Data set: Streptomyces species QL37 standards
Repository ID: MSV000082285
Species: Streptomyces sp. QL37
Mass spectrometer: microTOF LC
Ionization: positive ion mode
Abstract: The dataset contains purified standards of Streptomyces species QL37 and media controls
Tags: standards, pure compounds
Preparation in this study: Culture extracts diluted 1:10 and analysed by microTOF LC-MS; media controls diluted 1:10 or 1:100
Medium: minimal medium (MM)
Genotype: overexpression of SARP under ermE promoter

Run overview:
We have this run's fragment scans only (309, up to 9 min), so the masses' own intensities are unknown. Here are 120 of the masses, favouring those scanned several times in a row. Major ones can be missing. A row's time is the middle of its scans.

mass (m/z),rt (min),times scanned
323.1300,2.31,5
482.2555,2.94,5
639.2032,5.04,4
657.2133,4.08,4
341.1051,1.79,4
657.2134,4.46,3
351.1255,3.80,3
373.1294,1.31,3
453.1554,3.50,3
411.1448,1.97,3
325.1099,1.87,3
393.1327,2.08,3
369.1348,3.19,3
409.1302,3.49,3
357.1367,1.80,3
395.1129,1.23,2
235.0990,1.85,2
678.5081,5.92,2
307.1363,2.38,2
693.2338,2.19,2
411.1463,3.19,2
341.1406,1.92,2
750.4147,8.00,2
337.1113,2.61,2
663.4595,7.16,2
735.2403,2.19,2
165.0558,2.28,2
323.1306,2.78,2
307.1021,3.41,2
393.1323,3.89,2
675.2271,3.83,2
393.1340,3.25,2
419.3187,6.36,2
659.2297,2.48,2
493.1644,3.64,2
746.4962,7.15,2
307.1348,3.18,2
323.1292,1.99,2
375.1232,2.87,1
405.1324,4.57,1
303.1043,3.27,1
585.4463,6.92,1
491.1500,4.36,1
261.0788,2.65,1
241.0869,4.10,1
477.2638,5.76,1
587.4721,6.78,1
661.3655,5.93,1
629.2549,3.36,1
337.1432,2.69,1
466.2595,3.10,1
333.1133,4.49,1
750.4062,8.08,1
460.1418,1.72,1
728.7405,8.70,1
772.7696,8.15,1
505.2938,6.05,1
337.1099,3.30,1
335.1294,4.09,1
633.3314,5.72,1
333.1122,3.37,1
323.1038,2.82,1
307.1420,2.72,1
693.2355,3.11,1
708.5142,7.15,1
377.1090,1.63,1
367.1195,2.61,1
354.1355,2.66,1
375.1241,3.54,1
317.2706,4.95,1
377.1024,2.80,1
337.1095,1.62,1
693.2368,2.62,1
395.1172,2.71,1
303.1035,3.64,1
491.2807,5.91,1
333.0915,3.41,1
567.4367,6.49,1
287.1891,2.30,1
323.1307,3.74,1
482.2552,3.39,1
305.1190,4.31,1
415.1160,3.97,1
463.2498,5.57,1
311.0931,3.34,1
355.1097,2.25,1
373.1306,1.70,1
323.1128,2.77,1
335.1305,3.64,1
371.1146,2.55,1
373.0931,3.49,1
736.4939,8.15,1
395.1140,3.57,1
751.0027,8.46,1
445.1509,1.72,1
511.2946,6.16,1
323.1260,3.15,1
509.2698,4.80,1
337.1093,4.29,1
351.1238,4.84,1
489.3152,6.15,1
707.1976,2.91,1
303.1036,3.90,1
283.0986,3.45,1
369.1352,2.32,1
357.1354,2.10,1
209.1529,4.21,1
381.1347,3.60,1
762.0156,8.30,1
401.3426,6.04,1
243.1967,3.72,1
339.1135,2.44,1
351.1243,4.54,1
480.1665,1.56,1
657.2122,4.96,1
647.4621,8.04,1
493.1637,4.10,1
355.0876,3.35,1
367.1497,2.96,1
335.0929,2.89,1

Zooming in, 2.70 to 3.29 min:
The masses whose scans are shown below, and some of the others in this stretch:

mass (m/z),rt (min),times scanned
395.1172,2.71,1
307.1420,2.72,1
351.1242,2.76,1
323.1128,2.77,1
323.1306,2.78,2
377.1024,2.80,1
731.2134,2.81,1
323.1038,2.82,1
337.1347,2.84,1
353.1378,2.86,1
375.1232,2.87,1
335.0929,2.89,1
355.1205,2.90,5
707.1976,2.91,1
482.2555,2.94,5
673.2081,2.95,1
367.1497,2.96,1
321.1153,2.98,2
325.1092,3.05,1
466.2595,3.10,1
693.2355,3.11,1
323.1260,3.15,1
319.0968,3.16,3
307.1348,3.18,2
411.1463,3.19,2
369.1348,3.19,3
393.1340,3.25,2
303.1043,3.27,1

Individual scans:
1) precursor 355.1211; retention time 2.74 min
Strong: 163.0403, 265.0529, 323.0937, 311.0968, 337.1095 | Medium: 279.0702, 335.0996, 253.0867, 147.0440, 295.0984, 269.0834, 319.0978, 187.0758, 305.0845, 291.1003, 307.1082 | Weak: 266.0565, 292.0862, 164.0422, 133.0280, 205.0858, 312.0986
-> Likely formula C20H18O6 ([M+H]+, ion C20H19O6+).
Fragment ions:
  133.0280 C8H5O2+
  147.0440 C9H7O2+
  163.0403 C9H7O3+
  187.0758 C12H11O2+
  205.0858 C12H13O3+
  253.0867 C16H13O3+
  269.0834 C16H13O4+
  295.0984 C18H15O4+
  319.0978 C20H15O4+
  323.0937 C19H15O5+
  337.1095 C20H17O5+

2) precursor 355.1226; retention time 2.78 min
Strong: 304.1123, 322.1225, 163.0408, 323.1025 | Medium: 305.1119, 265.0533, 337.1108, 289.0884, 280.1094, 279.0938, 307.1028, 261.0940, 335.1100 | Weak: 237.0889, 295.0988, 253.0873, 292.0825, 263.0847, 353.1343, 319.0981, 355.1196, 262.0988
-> Tentative composition C20H19O6+. This scan alone may not settle the call.

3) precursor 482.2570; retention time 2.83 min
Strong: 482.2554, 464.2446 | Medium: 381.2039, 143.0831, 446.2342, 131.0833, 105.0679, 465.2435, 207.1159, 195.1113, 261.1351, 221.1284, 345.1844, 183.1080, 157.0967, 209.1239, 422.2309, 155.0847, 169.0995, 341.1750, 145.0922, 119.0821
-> Tentative composition C28H36NO6+.
Fragment ions:
  105.0679 C8H9+
  155.0847 C12H11+
  169.0995 C13H13+
  207.1159 C16H15+
  261.1351 C12H21O6+
  341.1750 C21H25O4+
  345.1844 C24H25O2+
  381.2039 C24H29O4+
  422.2309 C26H32NO4+
  446.2342 C28H32NO4+
  464.2446 C28H34NO5+
  482.2554 precursor

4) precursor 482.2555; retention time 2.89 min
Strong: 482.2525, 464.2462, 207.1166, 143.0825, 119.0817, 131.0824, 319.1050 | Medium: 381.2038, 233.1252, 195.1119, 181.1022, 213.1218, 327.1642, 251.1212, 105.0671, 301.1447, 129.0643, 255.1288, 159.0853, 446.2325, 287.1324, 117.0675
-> Tentative composition C28H36NO6+. This scan alone may not settle the call.
Fragment ions:
  181.1022 C14H13+
  207.1166 C16H15+
  301.1447 C18H21O4+
  381.2038 C24H29O4+
  446.2325 C28H32NO4+
  464.2462 C28H34NO5+
  482.2525 precursor

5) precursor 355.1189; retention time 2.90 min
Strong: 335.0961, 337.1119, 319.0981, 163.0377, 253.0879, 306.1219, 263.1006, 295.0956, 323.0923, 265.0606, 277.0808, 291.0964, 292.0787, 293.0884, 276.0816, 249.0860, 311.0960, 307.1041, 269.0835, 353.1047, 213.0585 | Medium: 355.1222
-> Tentative composition C20H19O6+. This scan alone may not settle the call.

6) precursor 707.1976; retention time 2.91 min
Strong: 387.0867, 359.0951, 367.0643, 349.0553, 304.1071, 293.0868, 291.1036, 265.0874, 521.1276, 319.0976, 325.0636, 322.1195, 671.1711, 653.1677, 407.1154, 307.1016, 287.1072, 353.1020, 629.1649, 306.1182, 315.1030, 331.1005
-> Likely formula C40H34O10S ([M+H]+, ion C40H35O10S+). This scan alone may not settle the call.
Fragment ions:
  629.1649 C38H29O7S+
  653.1677 C40H29O7S+
  671.1711 C40H31O8S+
Possible structures for C40H34O10S [M+H]+ (probability):
  Thioangucycline C, COc1cccc2c1C(=O)c1c(Sc3cc4c(c5c3C(O)c3c(OC)cccc3C5O)C(=O)CC(C)(O)C4)cc3c(c1C2=O)C(=O)CC(C)(O)C3: 40%
  not listed: 60%

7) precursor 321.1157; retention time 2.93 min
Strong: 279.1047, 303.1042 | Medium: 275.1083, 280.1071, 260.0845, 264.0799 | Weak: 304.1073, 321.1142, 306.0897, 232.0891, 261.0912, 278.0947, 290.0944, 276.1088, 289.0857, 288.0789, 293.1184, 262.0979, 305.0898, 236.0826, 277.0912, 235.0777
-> Tentative composition C20H17O4+.
Fragment ions:
  261.0912 C18H13O2+
  275.1083 C19H15O2+
  279.1047 C18H15O3+
  289.0857 C19H13O3+
  303.1042 C20H15O3+
  321.1142 precursor

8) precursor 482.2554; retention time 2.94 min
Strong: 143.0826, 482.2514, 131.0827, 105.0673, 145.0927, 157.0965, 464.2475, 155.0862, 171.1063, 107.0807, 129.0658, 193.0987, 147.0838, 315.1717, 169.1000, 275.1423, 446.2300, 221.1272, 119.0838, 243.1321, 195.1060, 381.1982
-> Tentative composition C28H36NO6+. This scan alone may not settle the call.

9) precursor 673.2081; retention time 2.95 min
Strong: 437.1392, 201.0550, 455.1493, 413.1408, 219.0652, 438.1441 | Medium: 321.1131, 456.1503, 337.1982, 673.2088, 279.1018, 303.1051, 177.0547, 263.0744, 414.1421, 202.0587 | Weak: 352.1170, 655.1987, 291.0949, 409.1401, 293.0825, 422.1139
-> Formula candidates: C35H33N2O12+ 0.14; C28H37N2O17+ 0.10.

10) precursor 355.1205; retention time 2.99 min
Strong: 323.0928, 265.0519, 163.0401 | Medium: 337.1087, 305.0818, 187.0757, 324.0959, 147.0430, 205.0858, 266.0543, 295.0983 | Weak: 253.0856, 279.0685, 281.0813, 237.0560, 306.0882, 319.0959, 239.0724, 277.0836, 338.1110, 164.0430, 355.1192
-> Ion formula C20H19O6+; adduct and structure open.
Fragment ions:
  147.0430 C9H7O2+
  163.0401 C9H7O3+
  187.0757 C12H11O2+
  205.0858 C12H13O3+
  237.0560 C15H9O3+
  239.0724 C15H11O3+
  253.0856 C16H13O3+
  265.0519 C16H9O4+
  277.0836 C18H13O3+
  281.0813 C17H13O4+
  295.0983 C18H15O4+
  305.0818 C19H13O4+
  319.0959 C20H15O4+
  323.0928 C19H15O5+
  337.1087 C20H17O5+
  355.1192 precursor

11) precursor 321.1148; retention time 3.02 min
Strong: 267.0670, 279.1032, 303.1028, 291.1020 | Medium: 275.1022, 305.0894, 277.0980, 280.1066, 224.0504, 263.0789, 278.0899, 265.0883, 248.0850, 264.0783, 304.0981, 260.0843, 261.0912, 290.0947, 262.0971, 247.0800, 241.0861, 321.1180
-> Likely formula C20H16O4 ([M+H]+, ion C20H17O4+).
Fragment ions:
  241.0861 C15H13O3+
  261.0912 C18H13O2+
  265.0883 C17H13O3+
  267.0670 C16H11O4+
  279.1032 C18H15O3+
  303.1028 C20H15O3+

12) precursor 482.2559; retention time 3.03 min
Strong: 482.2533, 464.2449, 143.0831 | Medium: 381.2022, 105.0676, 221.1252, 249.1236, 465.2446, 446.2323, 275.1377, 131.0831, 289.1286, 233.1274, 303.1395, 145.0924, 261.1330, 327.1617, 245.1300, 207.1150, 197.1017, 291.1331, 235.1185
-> Tentative composition C28H36NO6+.
Fragment ions:
  197.1017 C7H17O6+
  207.1150 C16H15+
  235.1185 C10H19O6+
  245.1300 C19H17+
  261.1330 C12H21O6+
  303.1395 C21H19O2+
  327.1617 C20H23O4+
  381.2022 C24H29O4+
  446.2323 C28H32NO4+
  464.2449 C28H34NO5+
  482.2533 precursor

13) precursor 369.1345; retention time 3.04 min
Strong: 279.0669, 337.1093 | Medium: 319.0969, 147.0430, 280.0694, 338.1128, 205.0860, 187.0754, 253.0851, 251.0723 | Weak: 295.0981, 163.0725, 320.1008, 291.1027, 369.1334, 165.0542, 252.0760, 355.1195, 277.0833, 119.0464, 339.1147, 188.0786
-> Likely formula C21H20O6 ([M+H]+, ion C21H21O6+).
Fragment ions:
  147.0430 C9H7O2+
  187.0754 C12H11O2+
  205.0860 C12H13O3+
  251.0723 C16H11O3+
  253.0851 C16H13O3+
  279.0669 C17H11O4+
  295.0981 C18H15O4+
  319.0969 C20H15O4+
  337.1093 C20H17O5+
  369.1334 precursor

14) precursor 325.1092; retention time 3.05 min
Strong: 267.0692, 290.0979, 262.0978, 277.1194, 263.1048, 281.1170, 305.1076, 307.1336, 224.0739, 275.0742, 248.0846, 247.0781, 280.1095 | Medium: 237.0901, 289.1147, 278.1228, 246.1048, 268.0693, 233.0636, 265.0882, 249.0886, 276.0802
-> Tentative composition C19H17O5+. Much of the strong signal is not assigned to this ion.

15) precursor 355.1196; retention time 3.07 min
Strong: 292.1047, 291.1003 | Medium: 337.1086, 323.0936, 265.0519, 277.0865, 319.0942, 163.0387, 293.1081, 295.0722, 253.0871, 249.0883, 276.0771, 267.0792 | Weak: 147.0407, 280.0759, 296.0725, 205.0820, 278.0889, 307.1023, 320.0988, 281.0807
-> Tentative composition C20H19O6+. This scan alone may not settle the call.
Fragment ions:
  163.0387 C9H7O3+
  249.0883 C17H13O2+
  253.0871 C16H13O3+
  265.0519 C16H9O4+
  277.0865 C18H13O3+
  281.0807 C17H13O4+
  319.0942 C20H15O4+
  323.0936 C19H15O5+
  337.1086 C20H17O5+

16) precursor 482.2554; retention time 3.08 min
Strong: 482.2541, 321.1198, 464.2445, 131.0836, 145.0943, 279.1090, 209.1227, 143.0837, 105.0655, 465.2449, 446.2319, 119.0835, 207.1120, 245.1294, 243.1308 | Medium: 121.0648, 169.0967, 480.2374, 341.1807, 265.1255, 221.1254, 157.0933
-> Tentative composition C28H36NO6+. This scan alone may not settle the call.
Fragment ions:
  121.0648 C8H9O+
  131.0836 C10H11+
  143.0837 C11H11+
  446.2319 C28H32NO4+
  464.2445 C28H34NO5+
  482.2541 precursor

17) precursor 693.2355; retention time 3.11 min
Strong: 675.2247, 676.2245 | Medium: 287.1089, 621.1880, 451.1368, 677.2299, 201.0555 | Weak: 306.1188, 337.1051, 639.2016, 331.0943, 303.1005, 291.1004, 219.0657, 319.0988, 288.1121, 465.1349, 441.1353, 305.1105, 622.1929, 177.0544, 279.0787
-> Formula candidates: C40H37O11+ 0.68; C35H37N2O13+ 0.09. The first would be C40H36O11 as [M+H]+. If C40H37O11+: assigned product ions: 675.2247 C40H35O10+, 639.2016 C40H31O8+, 621.1880 C40H29O7+, 331.0943 C21H15O4+, 305.1105 C9H21O11+, 303.1005 C20H15O3+, 287.1089 C20H15O2+, 279.0787 C21H11O+, 219.0657 C12H11O4+, 201.0555 C12H9O3+, 177.0544 C10H9O3+. Precursor loses H2O to 675.2247.

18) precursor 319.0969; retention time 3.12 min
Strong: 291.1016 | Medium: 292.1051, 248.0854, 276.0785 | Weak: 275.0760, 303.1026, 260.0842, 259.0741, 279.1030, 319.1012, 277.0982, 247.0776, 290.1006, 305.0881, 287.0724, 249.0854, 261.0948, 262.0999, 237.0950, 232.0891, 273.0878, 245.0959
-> Ion formula C20H15O4+; adduct and structure open.
Fragment ions:
  247.0776 C17H11O2+
  259.0741 C18H11O2+

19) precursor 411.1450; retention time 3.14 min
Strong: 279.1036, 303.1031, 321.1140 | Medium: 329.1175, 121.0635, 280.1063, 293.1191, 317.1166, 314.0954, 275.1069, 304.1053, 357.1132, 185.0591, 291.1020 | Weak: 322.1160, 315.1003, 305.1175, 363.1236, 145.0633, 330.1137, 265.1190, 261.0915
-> Formula candidates: C21H24NaO7+ 0.14. Precursor loses 3 H2O to 357.1132, C5H8O4 to 279.1036.

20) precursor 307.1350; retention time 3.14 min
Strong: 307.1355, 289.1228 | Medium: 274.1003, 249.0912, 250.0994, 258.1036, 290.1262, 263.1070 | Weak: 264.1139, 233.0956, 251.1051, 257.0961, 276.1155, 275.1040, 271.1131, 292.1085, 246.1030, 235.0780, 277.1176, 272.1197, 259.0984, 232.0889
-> Ion formula C20H19O3+; adduct and structure open.
Fragment ions:
  233.0956 C17H13O+
  235.0780 C16H11O2+
  249.0912 C17H13O2+
  257.0961 C19H13O+
  263.1070 C18H15O2+
  271.1131 C20H15O+
  289.1228 C20H17O2+
  307.1355 precursor

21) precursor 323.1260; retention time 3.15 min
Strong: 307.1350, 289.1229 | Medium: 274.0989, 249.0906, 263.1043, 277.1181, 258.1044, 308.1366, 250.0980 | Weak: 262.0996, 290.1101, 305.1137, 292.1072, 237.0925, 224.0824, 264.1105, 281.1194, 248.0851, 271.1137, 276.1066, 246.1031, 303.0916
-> Formula candidates: C20H19O4+ 0.59. The first would be C20H18O4 as [M+H]+. If C20H19O4+: assigned ions: 305.1137 C20H17O3+, 281.1194 C18H17O3+, 263.1043 C18H15O2+, 249.0906 C17H13O2+, 237.0925 C16H13O2+. Precursor loses CH2O2 to 277.1181, C2H4O2 to 263.1043.

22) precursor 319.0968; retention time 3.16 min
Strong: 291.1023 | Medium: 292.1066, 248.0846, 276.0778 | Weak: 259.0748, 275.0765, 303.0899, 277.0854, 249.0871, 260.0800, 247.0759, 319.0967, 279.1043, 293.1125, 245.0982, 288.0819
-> Ion formula C20H15O4+; adduct and structure open.
Fragment ions:
  259.0748 C18H11O2+
  277.0854 C18H13O3+
  319.0967 precursor

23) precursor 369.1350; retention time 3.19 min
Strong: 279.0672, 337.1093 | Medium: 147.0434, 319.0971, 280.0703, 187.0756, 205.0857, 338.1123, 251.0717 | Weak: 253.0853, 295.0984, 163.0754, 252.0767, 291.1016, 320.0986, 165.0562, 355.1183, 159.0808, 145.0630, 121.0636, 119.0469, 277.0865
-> Likely formula C21H20O6 ([M+H]+, ion C21H21O6+).
Fragment ions:
  147.0434 C9H7O2+
  163.0754 C10H11O2+
  165.0562 C9H9O3+
  187.0756 C12H11O2+
  205.0857 C12H13O3+
  251.0717 C16H11O3+
  253.0853 C16H13O3+
  279.0672 C17H11O4+
  295.0984 C18H15O4+
  319.0971 C20H15O4+
  337.1093 C20H17O5+

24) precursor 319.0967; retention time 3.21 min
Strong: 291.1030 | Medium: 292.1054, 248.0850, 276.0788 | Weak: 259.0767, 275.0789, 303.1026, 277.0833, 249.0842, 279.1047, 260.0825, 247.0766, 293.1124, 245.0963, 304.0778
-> Ion formula C20H15O4+; adduct and structure open.
Fragment ions:
  259.0767 C18H11O2+

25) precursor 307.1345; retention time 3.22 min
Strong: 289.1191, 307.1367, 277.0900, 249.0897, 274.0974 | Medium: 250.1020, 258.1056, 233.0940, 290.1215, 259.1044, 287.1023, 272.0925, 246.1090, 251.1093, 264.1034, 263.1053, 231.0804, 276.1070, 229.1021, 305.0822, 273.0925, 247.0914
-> Tentative composition C20H19O3+.
Fragment ions:
  229.1021 C18H13+
  231.0804 C17H11O+
  233.0940 C17H13O+
  249.0897 C17H13O2+
  251.1093 C17H15O2+
  263.1053 C18H15O2+
  273.0925 C19H13O2+
  289.1191 C20H17O2+
Possible structures for C20H18O3 [M+H]+ (probability):
  Xestosaprol I, CC12CCC(O)C3COC(=C31)C(=O)c1cc3ccccc3cc12: 11%
  CC1=C2C=C3C(=O)c4cc(O)ccc4C(=O)C3(C)C(C)=C2CC1: 5%
  not listed: 84%

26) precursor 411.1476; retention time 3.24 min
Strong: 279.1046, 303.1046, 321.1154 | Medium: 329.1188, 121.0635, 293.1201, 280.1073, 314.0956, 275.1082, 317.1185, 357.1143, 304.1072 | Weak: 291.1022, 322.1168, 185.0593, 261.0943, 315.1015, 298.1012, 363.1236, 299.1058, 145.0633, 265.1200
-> Formula candidates: C23H23O7+ 0.42. Precursor loses 3 H2O to 357.1143, C5H8O4 to 279.1046.

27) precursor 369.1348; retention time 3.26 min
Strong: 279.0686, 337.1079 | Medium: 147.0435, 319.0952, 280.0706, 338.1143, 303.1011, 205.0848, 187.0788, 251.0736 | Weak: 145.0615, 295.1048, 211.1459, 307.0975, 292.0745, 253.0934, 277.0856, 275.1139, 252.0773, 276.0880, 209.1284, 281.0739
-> Likely formula C21H20O6 ([M+H]+, ion C21H21O6+).
Fragment ions:
  147.0435 C9H7O2+
  205.0848 C12H13O3+
  277.0856 C18H13O3+
  303.1011 C20H15O3+
  307.0975 C19H15O4+
  319.0952 C20H15O4+
  337.1079 C20H17O5+

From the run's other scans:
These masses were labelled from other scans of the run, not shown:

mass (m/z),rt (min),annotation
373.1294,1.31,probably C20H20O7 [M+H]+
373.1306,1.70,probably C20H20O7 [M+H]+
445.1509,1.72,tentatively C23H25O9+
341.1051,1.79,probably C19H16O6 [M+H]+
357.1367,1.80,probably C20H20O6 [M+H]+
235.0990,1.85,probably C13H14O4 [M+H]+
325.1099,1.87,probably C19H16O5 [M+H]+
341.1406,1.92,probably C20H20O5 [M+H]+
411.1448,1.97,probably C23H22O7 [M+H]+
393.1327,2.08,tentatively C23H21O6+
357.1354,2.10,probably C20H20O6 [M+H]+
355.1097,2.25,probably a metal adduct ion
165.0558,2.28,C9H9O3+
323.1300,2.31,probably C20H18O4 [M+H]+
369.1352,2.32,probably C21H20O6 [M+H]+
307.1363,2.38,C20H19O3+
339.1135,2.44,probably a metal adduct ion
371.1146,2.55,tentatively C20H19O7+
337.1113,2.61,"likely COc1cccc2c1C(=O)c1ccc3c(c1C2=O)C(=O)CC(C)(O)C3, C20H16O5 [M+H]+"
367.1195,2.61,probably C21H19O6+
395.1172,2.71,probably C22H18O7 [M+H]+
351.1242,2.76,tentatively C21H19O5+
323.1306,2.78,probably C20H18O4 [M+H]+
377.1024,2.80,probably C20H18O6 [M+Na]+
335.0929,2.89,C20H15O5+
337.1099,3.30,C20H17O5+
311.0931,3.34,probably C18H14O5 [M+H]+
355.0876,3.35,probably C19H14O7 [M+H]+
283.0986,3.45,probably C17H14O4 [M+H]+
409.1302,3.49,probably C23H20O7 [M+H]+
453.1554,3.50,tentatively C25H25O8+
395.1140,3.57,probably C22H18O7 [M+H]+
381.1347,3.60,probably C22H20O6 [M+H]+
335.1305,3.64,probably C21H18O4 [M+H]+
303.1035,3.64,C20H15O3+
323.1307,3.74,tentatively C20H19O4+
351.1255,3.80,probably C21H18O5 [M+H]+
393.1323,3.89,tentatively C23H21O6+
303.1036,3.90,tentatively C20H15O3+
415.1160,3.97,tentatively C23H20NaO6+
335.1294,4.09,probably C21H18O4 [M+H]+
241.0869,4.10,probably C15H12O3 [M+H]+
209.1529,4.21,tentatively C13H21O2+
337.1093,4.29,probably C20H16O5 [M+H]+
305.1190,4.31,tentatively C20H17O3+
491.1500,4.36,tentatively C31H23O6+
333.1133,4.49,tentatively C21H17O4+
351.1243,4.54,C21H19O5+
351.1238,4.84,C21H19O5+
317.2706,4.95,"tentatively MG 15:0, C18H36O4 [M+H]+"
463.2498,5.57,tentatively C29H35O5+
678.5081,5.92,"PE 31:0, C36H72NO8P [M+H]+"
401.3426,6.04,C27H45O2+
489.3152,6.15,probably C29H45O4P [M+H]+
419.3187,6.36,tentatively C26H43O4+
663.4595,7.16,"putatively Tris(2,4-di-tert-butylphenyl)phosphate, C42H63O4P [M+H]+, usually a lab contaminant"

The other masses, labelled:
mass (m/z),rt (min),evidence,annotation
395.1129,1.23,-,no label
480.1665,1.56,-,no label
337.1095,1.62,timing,probably [M+H-2H2O]+ of the molecule that gives 373.1306 (C20H20O7)
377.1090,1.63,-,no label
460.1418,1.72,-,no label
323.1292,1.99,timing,probably [M+H-H2O]+ of the molecule that gives 341.1406 (C20H20O5)
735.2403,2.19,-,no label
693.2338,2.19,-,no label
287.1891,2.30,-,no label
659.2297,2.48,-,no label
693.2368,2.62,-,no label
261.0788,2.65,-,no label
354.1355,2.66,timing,probably [M+NH4]+ of the molecule that gives 337.1113 (C20H16O5)
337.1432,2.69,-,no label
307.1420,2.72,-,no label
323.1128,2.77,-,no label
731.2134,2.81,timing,probably [2M+Na]+ of the molecule that gives 377.1024 (C20H18O6)
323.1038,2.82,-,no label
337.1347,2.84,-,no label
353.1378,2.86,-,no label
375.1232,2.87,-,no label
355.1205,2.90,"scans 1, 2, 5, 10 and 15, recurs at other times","probably C20H18O6 [M+H]+ (perhaps background, or a peak's tail)"
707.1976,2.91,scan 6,probably C40H34O10S [M+H]+
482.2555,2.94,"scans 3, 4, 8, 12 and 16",tentatively C28H36NO6+
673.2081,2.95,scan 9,no label
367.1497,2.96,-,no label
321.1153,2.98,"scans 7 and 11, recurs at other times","probably C20H16O4 [M+H]+ (perhaps background, or a peak's tail)"
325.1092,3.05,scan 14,tentatively C19H17O5+ (the spectrum may be mixed)
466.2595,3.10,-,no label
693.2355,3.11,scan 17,no label
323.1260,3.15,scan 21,no label
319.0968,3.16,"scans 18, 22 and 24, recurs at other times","C20H15O4+ (perhaps background, or a peak's tail)"
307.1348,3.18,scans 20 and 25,C20H19O3+
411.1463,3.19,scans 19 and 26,no label
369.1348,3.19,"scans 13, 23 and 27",probably C21H20O6 [M+H]+
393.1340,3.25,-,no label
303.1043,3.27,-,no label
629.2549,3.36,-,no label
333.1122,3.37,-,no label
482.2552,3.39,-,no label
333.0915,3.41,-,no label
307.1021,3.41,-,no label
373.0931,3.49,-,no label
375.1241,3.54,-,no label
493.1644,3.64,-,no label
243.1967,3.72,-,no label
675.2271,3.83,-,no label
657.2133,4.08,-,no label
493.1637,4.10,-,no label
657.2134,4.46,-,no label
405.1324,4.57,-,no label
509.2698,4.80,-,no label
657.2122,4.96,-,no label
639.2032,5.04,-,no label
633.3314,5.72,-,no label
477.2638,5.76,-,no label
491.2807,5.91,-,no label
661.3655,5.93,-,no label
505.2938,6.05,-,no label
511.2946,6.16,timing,probably [M+Na]+ of the molecule that gives 489.3152 (C29H45O4P)
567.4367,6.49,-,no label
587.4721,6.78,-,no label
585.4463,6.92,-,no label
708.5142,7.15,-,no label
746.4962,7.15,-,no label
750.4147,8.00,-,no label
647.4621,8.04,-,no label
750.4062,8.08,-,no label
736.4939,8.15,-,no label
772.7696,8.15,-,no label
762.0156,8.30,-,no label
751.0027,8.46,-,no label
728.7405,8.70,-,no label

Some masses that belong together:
- At 1.70 min, 2 masses probably come from one molecule, C20H20O7: 373.1306 [M+H]+ and 337.1095 [M+H-2H2O]+.
- At 1.92 min, 2 masses probably come from one molecule, C20H20O5: 341.1406 [M+H]+ and 323.1292 [M+H-H2O]+.
- At 2.61 min, 2 masses probably come from one molecule, likely COc1cccc2c1C(=O)c1ccc3c(c1C2=O)C(=O)CC(C)(O)C3 (C20H16O5): 337.1113 [M+H]+ and 354.1355 [M+NH4]+.
- At 2.80 min, 2 masses probably come from one molecule, C20H18O6: 377.1024 [M+Na]+ and 731.2134 [2M+Na]+.
- At 6.15 min, 2 masses probably come from one molecule, C29H45O4P: 489.3152 [M+H]+ and 511.2946 [M+Na]+.